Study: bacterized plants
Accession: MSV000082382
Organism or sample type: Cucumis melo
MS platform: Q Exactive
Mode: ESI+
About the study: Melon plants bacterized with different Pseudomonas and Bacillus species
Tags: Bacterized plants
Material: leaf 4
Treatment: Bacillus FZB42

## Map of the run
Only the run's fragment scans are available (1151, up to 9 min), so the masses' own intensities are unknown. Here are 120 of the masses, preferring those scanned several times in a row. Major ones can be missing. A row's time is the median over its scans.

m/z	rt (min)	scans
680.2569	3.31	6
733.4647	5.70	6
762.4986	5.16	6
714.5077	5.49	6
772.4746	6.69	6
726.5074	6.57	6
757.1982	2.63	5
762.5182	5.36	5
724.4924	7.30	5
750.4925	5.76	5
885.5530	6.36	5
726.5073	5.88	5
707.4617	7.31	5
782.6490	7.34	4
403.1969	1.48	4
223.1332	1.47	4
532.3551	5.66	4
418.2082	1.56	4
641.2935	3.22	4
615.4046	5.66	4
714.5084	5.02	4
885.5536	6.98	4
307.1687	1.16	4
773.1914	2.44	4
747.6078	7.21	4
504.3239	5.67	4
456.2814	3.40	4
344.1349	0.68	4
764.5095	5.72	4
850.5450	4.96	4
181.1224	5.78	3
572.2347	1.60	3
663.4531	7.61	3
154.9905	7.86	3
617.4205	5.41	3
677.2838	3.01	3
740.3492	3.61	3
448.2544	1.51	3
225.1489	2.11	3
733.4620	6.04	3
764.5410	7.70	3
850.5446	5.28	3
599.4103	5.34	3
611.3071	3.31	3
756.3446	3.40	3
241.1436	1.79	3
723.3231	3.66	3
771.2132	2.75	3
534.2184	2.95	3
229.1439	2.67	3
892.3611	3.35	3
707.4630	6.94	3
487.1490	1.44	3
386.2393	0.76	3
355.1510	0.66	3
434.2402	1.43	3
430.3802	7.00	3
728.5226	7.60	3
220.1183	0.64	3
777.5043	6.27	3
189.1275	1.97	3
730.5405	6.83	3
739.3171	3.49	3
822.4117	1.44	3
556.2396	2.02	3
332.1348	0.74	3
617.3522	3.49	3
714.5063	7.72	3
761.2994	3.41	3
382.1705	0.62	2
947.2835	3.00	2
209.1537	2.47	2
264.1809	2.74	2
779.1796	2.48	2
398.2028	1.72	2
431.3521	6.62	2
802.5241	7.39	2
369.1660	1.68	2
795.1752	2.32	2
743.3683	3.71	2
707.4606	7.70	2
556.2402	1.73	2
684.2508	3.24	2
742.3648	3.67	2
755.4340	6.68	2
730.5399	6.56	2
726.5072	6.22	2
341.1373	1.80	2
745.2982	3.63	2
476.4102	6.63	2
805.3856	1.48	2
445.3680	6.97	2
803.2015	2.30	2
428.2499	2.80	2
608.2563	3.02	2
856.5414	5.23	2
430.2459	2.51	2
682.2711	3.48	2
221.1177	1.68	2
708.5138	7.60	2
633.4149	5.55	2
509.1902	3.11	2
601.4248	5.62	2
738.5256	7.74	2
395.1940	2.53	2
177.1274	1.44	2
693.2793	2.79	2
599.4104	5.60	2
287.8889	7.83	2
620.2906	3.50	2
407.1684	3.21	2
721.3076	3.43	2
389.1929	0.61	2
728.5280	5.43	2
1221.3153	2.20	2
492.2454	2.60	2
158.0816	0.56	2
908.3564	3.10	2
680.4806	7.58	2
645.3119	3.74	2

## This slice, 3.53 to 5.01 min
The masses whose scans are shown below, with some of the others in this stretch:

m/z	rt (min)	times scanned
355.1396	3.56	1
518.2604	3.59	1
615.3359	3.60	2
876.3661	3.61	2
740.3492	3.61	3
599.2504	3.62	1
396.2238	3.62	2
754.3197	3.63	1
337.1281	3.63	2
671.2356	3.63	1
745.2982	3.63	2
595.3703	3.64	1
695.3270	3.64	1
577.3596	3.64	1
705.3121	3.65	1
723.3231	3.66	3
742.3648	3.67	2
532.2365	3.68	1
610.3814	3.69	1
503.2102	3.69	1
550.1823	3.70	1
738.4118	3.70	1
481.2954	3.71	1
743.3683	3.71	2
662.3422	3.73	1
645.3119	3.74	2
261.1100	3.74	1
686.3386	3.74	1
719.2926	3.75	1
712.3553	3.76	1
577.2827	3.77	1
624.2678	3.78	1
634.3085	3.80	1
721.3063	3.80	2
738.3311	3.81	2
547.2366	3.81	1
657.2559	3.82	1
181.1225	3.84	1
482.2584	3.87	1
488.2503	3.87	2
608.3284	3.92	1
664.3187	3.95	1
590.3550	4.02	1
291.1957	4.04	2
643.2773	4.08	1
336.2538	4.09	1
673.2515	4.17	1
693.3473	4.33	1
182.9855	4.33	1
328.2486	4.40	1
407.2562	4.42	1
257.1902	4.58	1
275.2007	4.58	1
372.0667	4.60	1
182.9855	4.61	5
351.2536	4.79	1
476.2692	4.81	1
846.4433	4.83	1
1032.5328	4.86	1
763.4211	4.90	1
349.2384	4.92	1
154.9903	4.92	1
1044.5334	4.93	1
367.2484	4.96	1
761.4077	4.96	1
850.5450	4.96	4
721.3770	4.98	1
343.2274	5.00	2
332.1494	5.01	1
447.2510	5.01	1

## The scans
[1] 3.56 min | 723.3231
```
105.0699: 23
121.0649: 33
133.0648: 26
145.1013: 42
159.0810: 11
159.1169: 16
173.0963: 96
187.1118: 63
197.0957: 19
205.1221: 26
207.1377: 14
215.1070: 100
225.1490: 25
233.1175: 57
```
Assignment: Formula candidates: C36H51O15+ 0.70. Top candidate: [M+H]+ of C36H50O15. Assuming C36H51O15+: fragment formulas: 233.1175 C14H17O3+, 225.1490 C13H21O3+, 215.1070 C14H15O2+, 207.1377 C13H19O2+, 205.1221 C13H17O2+, 197.0957 C14H13O+, 187.1118 C13H15O+, 173.0963 C12H13O+, 159.1169 C12H15+, 159.0810 C11H11O+, 145.1013 C11H13+, 133.0648 C9H9O+, 121.0649 C8H9O+, 105.0699 C8H9+. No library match.

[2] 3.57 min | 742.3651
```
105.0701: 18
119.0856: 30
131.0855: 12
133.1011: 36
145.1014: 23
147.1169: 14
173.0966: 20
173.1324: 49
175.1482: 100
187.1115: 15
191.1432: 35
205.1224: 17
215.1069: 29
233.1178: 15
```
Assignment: Likely formula C36H52O15 ([M+NH4]+, ion C36H56NO15+). A better scan would help confirm this.
Peak formulas, by exact mass: m/z 105.0701 C8H9+; m/z 119.0856 C9H11+; m/z 131.0855 C10H11+; m/z 133.1011 C10H13+; m/z 145.1014 C11H13+; m/z 147.1169 C11H15+; m/z 173.0966 C12H13O+; m/z 173.1324 C13H17+; m/z 175.1482 C13H19+; m/z 187.1115 C13H15O+; m/z 191.1432 C13H19O+; m/z 205.1224 C13H17O2+; m/z 215.1069 C14H15O2+; m/z 233.1178 C14H17O3+

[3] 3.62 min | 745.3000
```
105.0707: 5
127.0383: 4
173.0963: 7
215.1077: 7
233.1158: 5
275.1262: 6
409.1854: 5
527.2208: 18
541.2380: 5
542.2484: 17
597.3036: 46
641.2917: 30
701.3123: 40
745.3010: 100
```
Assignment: Losses from the precursor: CO2 to 701.3123. By mass alone: 105.0707 C8H9+. Formula candidates: C43H46NaO10+ 0.09. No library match.

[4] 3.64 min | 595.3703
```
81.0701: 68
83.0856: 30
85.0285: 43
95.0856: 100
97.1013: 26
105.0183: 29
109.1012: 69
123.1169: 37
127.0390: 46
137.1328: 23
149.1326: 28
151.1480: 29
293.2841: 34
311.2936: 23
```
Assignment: Tentative composition C29H55O12+.
Peak formulas, by exact mass: m/z 81.0701 C6H9+; m/z 83.0856 C6H11+; m/z 85.0285 C4H5O2+; m/z 95.0856 C7H11+; m/z 97.1013 C7H13+; m/z 105.0183 C3H5O4+; m/z 109.1012 C8H13+; m/z 123.1169 C9H15+; m/z 127.0390 C6H7O3+; m/z 137.1328 C10H17+; m/z 149.1326 C11H17+; m/z 151.1480 C11H19+; m/z 293.2841 C20H37O+; m/z 311.2936 C20H39O2+

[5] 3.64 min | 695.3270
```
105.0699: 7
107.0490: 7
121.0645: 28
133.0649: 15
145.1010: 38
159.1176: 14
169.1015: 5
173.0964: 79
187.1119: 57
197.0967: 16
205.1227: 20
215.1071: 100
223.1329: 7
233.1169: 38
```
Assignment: Tentative composition C35H51O14+.
Peak formulas, by exact mass: m/z 105.0699 C8H9+; m/z 107.0490 C7H7O+; m/z 121.0645 C8H9O+; m/z 133.0649 C9H9O+; m/z 145.1010 C11H13+; m/z 159.1176 C12H15+; m/z 169.1015 C13H13+; m/z 173.0964 C12H13O+; m/z 187.1119 C13H15O+; m/z 197.0967 C14H13O+; m/z 205.1227 C13H17O2+; m/z 215.1071 C14H15O2+; m/z 223.1329 C13H19O3+; m/z 233.1169 C14H17O3+

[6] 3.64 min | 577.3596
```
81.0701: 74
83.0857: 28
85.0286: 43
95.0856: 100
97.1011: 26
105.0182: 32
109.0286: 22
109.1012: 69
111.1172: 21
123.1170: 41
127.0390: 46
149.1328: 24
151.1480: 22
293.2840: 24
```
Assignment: Formula candidates: C29H53O11+ 0.67. Top candidate: [M+H]+ of C29H52O11. Assuming C29H53O11+: assigned ions: 293.2840 C20H37O+, 151.1480 C11H19+, 149.1328 C11H17+, 127.0390 C6H7O3+, 123.1170 C9H15+, 111.1172 C8H15+, 109.1012 C8H13+, 109.0286 C6H5O2+, 105.0182 C3H5O4+, 97.1011 C7H13+, 95.0856 C7H11+, 85.0286 C4H5O2+, 83.0857 C6H11+, 81.0701 C6H9+. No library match.

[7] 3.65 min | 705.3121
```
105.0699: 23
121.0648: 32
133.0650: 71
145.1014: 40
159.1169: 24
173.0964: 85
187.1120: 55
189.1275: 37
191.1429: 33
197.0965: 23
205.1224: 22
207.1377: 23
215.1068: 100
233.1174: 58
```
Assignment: Formula candidates: C36H49O14+ 0.69. Top candidate: [M+H]+ of C36H48O14. Assuming C36H49O14+: assigned ions: 233.1174 C14H17O3+, 215.1068 C14H15O2+, 207.1377 C13H19O2+, 205.1224 C13H17O2+, 197.0965 C14H13O+, 191.1429 C13H19O+, 189.1275 C13H17O+, 187.1120 C13H15O+, 173.0964 C12H13O+, 159.1169 C12H15+, 145.1014 C11H13+, 133.0650 C9H9O+, 121.0648 C8H9O+, 105.0699 C8H9+. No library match.

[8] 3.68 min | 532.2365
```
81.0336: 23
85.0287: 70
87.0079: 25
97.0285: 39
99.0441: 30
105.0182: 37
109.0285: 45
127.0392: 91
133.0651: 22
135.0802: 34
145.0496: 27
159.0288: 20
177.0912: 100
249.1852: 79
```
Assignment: By mass alone: 127.0392 C6H7O3+, 109.0285 C6H5O2+, 105.0182 C3H5O4+, 87.0079 C3H3O3+, 85.0287 C4H5O2+, 81.0336 C5H5O+. Formula candidates: C28H38NO7S+ 0.27; C24H38NO12+ 0.14; C22H39NNaO12+ 0.10. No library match.

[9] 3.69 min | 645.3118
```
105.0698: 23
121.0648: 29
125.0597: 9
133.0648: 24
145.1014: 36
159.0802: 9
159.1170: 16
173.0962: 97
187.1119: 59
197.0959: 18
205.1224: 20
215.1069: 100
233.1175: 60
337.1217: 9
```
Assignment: Formula candidates: C31H49O14+ 0.77. Top candidate: [M+H]+ of C31H48O14. Assuming C31H49O14+: fragment formulas: 337.1217 C24H17O2+, 233.1175 C14H17O3+, 215.1069 C14H15O2+, 205.1224 C13H17O2+, 197.0959 C14H13O+, 187.1119 C13H15O+, 173.0962 C12H13O+, 159.1170 C12H15+, 159.0802 C11H11O+, 145.1014 C11H13+, 133.0648 C9H9O+, 125.0597 C7H9O2+, 121.0648 C8H9O+, 105.0698 C8H9+. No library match.

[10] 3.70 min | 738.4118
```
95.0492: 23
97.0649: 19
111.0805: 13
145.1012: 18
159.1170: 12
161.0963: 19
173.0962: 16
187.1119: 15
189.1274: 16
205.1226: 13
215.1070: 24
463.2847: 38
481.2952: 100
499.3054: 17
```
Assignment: [M+NH4]+ of C38H56O13; probably Cucurbitacin B 2-O-beta-D-glucoside, CC(=O)OC(C)(C)C=CC(=O)C(C)(O)C1C(O)CC2(C)C3CC=C4C(CC(OC5OC(CO)C(O)C(O)C5O)C(=O)C4(C)C)C3(C)C(=O)CC12C or a near isomer. Likely class: Steroids and steroid derivatives.
Peak formulas, by exact mass: m/z 95.0492 C6H7O+; m/z 97.0649 C6H9O+; m/z 111.0805 C7H11O+; m/z 145.1012 C11H13+; m/z 159.1170 C12H15+; m/z 161.0963 C11H13O+; m/z 173.0962 C12H13O+; m/z 187.1119 C13H15O+; m/z 189.1274 C13H17O+; m/z 205.1226 C13H17O2+; m/z 215.1070 C14H15O2+; m/z 481.2952 C30H41O5+; m/z 499.3054 C30H43O6+

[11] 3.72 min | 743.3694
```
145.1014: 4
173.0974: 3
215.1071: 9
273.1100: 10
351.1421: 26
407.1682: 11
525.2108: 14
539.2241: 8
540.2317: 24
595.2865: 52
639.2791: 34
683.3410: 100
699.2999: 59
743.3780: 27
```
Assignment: Appears at about the same time as scan 10, and the two masses fit one molecule, C38H56O13, as [M+NH4]+ there and [M+Na]+ here. From this scan alone: Tentative composition C36H56NO15+. What was isolated is the M+1 isotope of that ion.

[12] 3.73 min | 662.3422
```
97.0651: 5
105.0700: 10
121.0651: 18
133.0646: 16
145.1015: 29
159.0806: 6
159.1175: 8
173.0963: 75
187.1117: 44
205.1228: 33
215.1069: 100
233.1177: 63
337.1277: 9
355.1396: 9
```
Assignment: By mass alone: 159.1175 C12H15+, 145.1015 C11H13+, 121.0651 C8H9O+, 105.0700 C8H9+, 97.0651 C6H9O+. Formula candidates: C31H52NO14+ 0.13. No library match.

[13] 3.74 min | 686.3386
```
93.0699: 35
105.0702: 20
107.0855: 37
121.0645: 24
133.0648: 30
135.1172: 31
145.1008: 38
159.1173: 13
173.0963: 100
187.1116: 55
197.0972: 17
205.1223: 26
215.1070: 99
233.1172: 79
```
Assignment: Formula candidates: C33H52NO14+ 0.64. Top candidate: [M+NH4]+ of C33H48O14. Assuming C33H52NO14+: fragments: 233.1172 C14H17O3+, 215.1070 C14H15O2+, 205.1223 C13H17O2+, 197.0972 C14H13O+, 187.1116 C13H15O+, 173.0963 C12H13O+, 159.1173 C12H15+, 145.1008 C11H13+, 135.1172 C10H15+, 133.0648 C9H9O+, 121.0645 C8H9O+, 107.0855 C8H11+, 105.0702 C8H9+, 93.0699 C7H9+. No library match.

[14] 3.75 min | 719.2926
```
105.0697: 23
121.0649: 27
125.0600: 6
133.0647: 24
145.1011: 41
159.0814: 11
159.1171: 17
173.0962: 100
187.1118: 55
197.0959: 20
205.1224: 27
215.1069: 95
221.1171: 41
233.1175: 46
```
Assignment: Formula candidates: C36H47O15+ 0.59. Top candidate: [M+H]+ of C36H46O15. Assuming C36H47O15+: fragment formulas: 233.1175 C14H17O3+, 221.1171 C13H17O3+, 215.1069 C14H15O2+, 205.1224 C13H17O2+, 197.0959 C14H13O+, 187.1118 C13H15O+, 173.0962 C12H13O+, 159.1171 C12H15+, 159.0814 C11H11O+, 145.1011 C11H13+, 133.0647 C9H9O+, 125.0600 C7H9O2+, 121.0649 C8H9O+, 105.0697 C8H9+. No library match.

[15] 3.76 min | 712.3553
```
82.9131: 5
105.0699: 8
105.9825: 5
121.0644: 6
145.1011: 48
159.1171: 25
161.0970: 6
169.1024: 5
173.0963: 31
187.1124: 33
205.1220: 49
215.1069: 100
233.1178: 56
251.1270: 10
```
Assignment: Formula candidates: C35H54NO14+ 0.62. Top candidate: [M+NH4]+ of C35H50O14. Assuming C35H54NO14+: fragment formulas: 251.1270 C14H19O4+, 233.1178 C14H17O3+, 215.1069 C14H15O2+, 205.1220 C13H17O2+, 187.1124 C13H15O+, 173.0963 C12H13O+, 161.0970 C11H13O+, 159.1171 C12H15+, 145.1011 C11H13+, 121.0644 C8H9O+, 105.0699 C8H9+. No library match.

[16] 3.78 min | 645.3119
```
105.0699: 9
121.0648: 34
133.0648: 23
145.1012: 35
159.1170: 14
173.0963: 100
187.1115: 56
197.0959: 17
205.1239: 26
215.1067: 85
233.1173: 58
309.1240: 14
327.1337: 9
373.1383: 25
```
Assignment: By mass alone: 159.1170 C12H15+, 145.1012 C11H13+, 105.0699 C8H9+. No confident formula. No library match.

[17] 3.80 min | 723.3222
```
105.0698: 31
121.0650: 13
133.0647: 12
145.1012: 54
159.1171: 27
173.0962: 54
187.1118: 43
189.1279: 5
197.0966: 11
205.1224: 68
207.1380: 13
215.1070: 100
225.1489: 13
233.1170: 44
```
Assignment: Formula candidates: C36H51O15+ 0.70. Top candidate: [M+H]+ of C36H50O15. Assuming C36H51O15+: fragments: 233.1170 C14H17O3+, 225.1489 C13H21O3+, 215.1070 C14H15O2+, 207.1380 C13H19O2+, 205.1224 C13H17O2+, 197.0966 C14H13O+, 189.1279 C13H17O+, 187.1118 C13H15O+, 173.0962 C12H13O+, 159.1171 C12H15+, 145.1012 C11H13+, 133.0647 C9H9O+, 121.0650 C8H9O+, 105.0698 C8H9+. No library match.

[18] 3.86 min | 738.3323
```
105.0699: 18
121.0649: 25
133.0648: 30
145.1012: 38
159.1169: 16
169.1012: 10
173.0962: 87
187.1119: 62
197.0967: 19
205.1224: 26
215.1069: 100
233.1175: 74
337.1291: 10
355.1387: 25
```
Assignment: By mass alone: 169.1012 C13H13+, 159.1169 C12H15+, 145.1012 C11H13+, 121.0649 C8H9O+, 105.0699 C8H9+. Formula candidates: C36H52NO15+ 0.31. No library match.

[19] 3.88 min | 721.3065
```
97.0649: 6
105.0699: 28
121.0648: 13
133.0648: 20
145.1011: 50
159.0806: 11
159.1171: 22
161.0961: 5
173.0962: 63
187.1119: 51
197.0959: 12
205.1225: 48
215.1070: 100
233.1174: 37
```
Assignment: Formula candidates: C36H49O15+ 0.75. Top candidate: [M+H]+ of C36H48O15. Assuming C36H49O15+: assigned ions: 233.1174 C14H17O3+, 215.1070 C14H15O2+, 205.1225 C13H17O2+, 197.0959 C14H13O+, 187.1119 C13H15O+, 173.0962 C12H13O+, 161.0961 C11H13O+, 159.1171 C12H15+, 159.0806 C11H11O+, 145.1011 C11H13+, 133.0648 C9H9O+, 121.0648 C8H9O+, 105.0699 C8H9+, 97.0649 C6H9O+. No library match.

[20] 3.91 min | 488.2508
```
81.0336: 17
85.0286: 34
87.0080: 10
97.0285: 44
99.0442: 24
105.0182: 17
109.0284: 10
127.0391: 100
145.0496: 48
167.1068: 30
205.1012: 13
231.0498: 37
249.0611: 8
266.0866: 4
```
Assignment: Likely formula C23H34O10 ([M+NH4]+, ion C23H38NO10+).
Peak formulas, by exact mass: m/z 81.0336 C5H5O+; m/z 85.0286 C4H5O2+; m/z 87.0080 C3H3O3+; m/z 97.0285 C5H5O2+; m/z 99.0442 C5H7O2+; m/z 105.0182 C3H5O4+; m/z 109.0284 C6H5O2+; m/z 127.0391 C6H7O3+; m/z 145.0496 C6H9O4+; m/z 167.1068 C10H15O2+; m/z 205.1012 C16H13+; m/z 231.0498 C9H11O7+; m/z 249.0611 C9H13O8+
Structure candidates for C23H34O10 [M+NH4]+, most likely first: 10% CC(C)(C)c1cc(OC2OC(COC(=O)CC(=O)O)C(O)C(O)C2O)cc(C(C)(C)C)c1O (in silico); 90% not listed

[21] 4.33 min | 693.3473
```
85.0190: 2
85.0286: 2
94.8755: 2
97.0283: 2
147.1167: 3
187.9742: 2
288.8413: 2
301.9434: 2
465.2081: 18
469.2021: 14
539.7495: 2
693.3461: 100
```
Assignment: By mass alone: 147.1167 C11H15+, 85.0286 C4H5O2+. No confident formula. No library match.

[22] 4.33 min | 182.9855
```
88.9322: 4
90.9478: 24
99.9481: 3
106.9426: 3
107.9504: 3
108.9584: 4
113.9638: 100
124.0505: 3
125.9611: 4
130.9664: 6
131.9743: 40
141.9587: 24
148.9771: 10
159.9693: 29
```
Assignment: Reads as inorganic or metal-containing ion.

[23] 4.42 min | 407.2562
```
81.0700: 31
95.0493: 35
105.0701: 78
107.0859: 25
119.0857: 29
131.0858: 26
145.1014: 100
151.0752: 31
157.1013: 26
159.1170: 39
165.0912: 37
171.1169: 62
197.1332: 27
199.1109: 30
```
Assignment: Tentative composition C27H35O3+.
Peak formulas, by exact mass: m/z 81.0700 C6H9+; m/z 95.0493 C6H7O+; m/z 105.0701 C8H9+; m/z 107.0859 C8H11+; m/z 119.0857 C9H11+; m/z 131.0858 C10H11+; m/z 145.1014 C11H13+; m/z 151.0752 C9H11O2+; m/z 157.1013 C12H13+; m/z 159.1170 C12H15+; m/z 165.0912 C10H13O2+; m/z 171.1169 C13H15+; m/z 197.1332 C15H17+; m/z 199.1109 C14H15O+

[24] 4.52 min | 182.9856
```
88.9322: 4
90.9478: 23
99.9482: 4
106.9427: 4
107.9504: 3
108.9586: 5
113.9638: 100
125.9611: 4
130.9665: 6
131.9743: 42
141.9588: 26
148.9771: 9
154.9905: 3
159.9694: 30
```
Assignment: Reads as inorganic or metal-containing ion.

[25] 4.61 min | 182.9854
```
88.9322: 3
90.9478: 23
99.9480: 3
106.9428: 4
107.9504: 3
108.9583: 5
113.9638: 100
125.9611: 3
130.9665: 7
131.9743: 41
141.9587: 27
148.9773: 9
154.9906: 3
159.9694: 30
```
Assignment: Reads as iron adduct ion (FeC5H7N2O2+).

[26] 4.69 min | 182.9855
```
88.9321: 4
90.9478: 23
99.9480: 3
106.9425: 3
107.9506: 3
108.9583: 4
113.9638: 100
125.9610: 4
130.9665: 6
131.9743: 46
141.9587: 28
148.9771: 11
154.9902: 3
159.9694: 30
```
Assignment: Reads as inorganic or metal-containing ion.

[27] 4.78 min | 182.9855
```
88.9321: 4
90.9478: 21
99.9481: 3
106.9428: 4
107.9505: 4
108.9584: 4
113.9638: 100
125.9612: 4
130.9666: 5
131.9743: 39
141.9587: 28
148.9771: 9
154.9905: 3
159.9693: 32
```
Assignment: Reads as iron adduct ion (FeC5H7N2O2+).

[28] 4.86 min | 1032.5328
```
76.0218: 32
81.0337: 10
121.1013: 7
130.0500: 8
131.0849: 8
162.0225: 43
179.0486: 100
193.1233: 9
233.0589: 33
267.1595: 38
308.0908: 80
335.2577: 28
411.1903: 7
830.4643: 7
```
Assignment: By mass alone: 131.0849 C10H11+, 130.0500 C5H8NO3+, 121.1013 C9H13+, 81.0337 C5H5O+. No confident formula. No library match.

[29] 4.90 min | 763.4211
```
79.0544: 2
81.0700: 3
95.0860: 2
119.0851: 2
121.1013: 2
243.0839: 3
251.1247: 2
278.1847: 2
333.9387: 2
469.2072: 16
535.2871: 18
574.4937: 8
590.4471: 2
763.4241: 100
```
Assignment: Tentative composition C39H64NaO13+. A better scan would help confirm this.
Peak formulas, by exact mass: m/z 79.0544 C6H7+; m/z 81.0700 C6H9+; m/z 95.0860 C7H11+; m/z 119.0851 C9H11+; m/z 121.1013 C9H13+; m/z 243.0839 C9H16NaO6+; m/z 251.1247 C12H20NaO4+; m/z 535.2871 C27H44NaO9+; m/z 763.4241 precursor

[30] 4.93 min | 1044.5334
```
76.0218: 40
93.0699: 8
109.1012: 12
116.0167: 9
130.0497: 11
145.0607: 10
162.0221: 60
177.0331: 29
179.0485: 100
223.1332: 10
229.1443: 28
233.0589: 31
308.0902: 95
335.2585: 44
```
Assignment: By mass alone: 145.0607 C5H9N2O3+, 130.0497 C5H8NO3+, 109.1012 C8H13+, 93.0699 C7H9+. No confident formula. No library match.

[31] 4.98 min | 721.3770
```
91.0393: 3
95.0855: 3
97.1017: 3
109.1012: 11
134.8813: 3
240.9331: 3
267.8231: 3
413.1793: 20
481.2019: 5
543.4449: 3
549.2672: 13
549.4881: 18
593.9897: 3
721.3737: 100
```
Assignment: By mass alone: 109.1012 C8H13+, 97.1017 C7H13+, 95.0855 C7H11+, 91.0393 C3H7O3+. No confident formula. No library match.

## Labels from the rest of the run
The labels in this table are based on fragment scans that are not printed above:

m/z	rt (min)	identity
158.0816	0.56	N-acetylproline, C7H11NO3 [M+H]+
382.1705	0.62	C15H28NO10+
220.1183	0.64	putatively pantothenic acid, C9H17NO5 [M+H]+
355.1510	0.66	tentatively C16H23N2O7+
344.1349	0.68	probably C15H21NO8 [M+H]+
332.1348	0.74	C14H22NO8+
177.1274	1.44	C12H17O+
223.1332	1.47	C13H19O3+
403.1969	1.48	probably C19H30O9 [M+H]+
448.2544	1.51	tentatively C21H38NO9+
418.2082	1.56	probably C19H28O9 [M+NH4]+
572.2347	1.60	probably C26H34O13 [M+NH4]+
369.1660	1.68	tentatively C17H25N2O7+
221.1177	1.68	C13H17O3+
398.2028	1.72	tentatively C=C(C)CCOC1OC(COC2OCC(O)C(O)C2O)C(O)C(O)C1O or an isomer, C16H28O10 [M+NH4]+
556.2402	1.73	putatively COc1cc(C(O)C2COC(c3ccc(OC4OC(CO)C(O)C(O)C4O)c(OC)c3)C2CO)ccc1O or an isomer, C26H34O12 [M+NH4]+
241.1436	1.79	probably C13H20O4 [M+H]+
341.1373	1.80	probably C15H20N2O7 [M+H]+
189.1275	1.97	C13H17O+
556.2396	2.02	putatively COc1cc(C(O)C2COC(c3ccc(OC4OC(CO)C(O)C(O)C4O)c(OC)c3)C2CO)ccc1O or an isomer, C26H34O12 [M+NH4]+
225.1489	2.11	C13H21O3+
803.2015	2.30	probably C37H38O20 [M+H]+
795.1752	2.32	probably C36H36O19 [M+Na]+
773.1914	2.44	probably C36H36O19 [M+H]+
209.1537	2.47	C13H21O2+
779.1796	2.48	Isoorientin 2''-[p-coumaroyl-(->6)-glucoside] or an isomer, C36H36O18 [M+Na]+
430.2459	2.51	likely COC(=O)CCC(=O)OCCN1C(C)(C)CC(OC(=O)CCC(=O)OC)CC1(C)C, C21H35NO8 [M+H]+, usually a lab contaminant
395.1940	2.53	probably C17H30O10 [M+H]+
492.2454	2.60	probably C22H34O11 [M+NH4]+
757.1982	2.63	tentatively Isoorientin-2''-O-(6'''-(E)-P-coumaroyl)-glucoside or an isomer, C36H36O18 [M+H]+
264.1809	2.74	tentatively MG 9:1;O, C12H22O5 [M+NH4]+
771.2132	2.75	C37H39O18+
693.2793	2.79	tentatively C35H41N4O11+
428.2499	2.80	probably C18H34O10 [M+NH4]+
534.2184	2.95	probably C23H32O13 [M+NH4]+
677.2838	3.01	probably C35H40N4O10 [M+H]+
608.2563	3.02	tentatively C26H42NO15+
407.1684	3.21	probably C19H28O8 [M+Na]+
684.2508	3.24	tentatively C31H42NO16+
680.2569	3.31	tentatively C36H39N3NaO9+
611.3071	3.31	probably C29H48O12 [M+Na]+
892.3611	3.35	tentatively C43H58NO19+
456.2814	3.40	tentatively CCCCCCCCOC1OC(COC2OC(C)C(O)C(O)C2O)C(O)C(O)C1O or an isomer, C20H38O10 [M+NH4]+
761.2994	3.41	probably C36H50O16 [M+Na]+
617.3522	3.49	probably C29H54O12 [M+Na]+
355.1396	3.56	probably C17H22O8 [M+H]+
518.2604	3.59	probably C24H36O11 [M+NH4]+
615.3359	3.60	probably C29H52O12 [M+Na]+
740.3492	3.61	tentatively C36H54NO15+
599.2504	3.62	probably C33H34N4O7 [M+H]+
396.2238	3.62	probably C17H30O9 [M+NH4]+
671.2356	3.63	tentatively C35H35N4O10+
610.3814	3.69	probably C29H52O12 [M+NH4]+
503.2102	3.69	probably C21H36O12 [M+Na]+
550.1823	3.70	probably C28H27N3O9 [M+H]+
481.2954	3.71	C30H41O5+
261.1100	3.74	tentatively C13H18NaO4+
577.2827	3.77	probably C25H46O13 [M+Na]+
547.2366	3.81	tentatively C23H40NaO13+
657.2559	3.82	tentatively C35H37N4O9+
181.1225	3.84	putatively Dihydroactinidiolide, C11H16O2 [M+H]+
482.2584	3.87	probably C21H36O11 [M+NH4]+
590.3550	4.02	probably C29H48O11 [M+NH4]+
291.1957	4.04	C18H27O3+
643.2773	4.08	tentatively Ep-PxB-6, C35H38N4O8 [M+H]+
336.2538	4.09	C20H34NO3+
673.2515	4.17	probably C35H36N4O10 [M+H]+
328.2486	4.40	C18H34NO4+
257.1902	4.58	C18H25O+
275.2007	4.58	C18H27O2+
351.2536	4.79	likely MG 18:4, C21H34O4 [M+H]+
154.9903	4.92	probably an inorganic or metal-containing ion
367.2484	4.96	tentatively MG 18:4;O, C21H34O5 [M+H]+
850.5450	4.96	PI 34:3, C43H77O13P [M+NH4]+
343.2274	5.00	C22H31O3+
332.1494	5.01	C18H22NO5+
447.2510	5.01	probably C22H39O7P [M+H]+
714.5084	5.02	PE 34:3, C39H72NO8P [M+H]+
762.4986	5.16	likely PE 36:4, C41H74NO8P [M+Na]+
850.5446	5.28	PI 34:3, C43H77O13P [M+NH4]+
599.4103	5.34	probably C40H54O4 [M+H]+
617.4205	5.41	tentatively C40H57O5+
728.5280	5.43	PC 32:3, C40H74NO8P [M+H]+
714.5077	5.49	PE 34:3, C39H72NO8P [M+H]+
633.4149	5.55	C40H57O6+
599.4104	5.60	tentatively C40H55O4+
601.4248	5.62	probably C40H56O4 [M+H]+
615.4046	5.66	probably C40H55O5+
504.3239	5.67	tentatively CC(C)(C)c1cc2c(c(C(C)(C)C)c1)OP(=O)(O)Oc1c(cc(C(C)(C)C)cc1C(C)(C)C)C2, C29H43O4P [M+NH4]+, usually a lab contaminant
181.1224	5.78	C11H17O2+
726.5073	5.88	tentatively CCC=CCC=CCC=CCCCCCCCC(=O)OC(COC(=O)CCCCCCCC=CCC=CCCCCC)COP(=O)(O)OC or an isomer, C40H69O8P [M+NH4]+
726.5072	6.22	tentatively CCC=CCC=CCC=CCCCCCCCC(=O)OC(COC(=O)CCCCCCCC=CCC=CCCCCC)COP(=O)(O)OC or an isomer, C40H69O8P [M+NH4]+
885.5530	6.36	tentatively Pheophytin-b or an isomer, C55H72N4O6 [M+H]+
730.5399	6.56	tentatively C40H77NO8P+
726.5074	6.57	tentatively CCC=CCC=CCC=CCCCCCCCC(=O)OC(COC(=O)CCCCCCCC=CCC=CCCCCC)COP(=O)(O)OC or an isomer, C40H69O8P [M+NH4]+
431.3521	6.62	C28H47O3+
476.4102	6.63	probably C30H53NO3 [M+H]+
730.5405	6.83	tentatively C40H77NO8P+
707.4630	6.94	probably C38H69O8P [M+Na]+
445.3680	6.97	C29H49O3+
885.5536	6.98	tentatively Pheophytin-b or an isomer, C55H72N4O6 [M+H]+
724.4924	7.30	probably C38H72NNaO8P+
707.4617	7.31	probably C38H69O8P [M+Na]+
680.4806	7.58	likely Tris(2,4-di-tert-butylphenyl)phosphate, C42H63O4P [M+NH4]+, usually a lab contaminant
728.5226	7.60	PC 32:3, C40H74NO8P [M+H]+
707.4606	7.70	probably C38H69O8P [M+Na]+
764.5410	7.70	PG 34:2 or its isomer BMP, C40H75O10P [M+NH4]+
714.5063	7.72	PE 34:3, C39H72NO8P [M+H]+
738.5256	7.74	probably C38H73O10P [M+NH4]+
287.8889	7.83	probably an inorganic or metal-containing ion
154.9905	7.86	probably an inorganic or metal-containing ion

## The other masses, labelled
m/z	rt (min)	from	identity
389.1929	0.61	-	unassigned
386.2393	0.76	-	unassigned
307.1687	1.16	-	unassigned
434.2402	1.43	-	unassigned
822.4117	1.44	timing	probably [2M+NH4]+ of the molecule that gives 403.1969 (C19H30O9)
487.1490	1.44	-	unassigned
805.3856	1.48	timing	probably [2M+H]+ of the molecule that gives 403.1969 (C19H30O9)
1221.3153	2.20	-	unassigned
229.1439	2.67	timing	probably [M+H-H2O]+ of the molecule that gives 264.1809 (tentatively MG 9:1;O)
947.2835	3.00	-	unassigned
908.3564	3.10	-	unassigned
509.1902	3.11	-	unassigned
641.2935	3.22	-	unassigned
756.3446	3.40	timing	probably [M+NH4]+ of the molecule that gives 761.2994 (C36H50O16)
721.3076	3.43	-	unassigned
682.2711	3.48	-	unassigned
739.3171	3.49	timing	probably [M+H]+ of the molecule that gives 761.2994 (C36H50O16)
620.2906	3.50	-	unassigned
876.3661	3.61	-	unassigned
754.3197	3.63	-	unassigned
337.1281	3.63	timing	probably [M+H-H2O]+ of the molecule that gives 355.1396 (C17H22O8)
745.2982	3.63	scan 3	unassigned
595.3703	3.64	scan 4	tentatively C29H55O12+
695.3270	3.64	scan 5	tentatively C35H51O14+
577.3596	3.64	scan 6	unassigned
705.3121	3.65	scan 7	unassigned
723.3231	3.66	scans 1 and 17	unassigned
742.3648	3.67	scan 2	probably C36H52O15 [M+NH4]+
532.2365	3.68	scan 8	unassigned
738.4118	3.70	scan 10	likely Cucurbitacin B 2-O-beta-D-glucoside or an isomer, C38H56O13 [M+NH4]+
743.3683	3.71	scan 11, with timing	probably [M+Na]+ of the molecule that gives 738.4118 (likely Cucurbitacin B 2-O-beta-D-glucoside or an isomer)
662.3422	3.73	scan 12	unassigned
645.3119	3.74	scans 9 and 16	unassigned
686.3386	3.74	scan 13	unassigned
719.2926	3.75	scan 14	unassigned
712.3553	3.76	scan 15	unassigned
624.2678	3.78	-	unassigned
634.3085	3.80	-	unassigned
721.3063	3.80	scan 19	unassigned
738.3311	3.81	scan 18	unassigned
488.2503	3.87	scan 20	probably C23H34O10 [M+NH4]+
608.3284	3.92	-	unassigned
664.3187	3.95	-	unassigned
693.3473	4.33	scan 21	unassigned
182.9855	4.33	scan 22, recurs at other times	probably an inorganic or metal-containing ion (perhaps background, or a peak's tail)
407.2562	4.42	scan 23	tentatively C27H35O3+
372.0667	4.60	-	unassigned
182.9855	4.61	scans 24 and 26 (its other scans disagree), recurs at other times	probably an inorganic or metal-containing ion (perhaps background, or a peak's tail)
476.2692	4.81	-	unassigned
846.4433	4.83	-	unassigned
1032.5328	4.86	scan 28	unassigned
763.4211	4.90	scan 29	tentatively C39H64NaO13+
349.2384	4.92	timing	probably [M+H-H2O]+ of the molecule that gives 367.2484 (tentatively MG 18:4;O)
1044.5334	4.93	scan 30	unassigned
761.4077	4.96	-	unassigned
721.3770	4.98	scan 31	unassigned
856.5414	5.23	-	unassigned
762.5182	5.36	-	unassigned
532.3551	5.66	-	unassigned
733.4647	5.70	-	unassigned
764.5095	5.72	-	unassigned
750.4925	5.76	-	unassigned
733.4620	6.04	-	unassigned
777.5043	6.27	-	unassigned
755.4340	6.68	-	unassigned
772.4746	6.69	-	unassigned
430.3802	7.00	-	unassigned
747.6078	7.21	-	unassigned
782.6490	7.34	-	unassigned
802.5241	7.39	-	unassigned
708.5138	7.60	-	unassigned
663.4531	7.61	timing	probably [M+H]+ of the molecule that gives 680.4806 (likely Tris(2,4-di-tert-butylphenyl)phosphate), usually a lab contaminant

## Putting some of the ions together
- At 1.48 min, 3 masses probably come from one molecule, C19H30O9: 403.1969 [M+H]+, 805.3856 [2M+H]+ and 822.4117 [2M+NH4]+.
- At 2.74 min, 2 masses probably come from one molecule, tentatively MG 9:1;O (C12H22O5): 264.1809 [M+NH4]+ and 229.1439 [M+H-H2O]+.
- At 3.41 min, 3 masses probably come from one molecule, C36H50O16: 761.2994 [M+Na]+, 739.3171 [M+H]+ and 756.3446 [M+NH4]+.
- At 3.56 min, 2 masses probably come from one molecule, C17H22O8: 355.1396 [M+H]+ and 337.1281 [M+H-H2O]+.
- At 3.70 min, 2 masses probably come from one molecule, likely Cucurbitacin B 2-O-beta-D-glucoside or an isomer (C38H56O13): 738.4118 [M+NH4]+ and 743.3683 [M+Na]+.
- At 4.96 min, 2 masses probably come from one molecule, tentatively MG 18:4;O (C21H34O5): 367.2484 [M+H]+ and 349.2384 [M+H-H2O]+.
- At 7.58 min, 2 masses probably come from one molecule, likely Tris(2,4-di-tert-butylphenyl)phosphate (C42H63O4P), usually a lab contaminant: 680.4806 [M+NH4]+ and 663.4531 [M+H]+.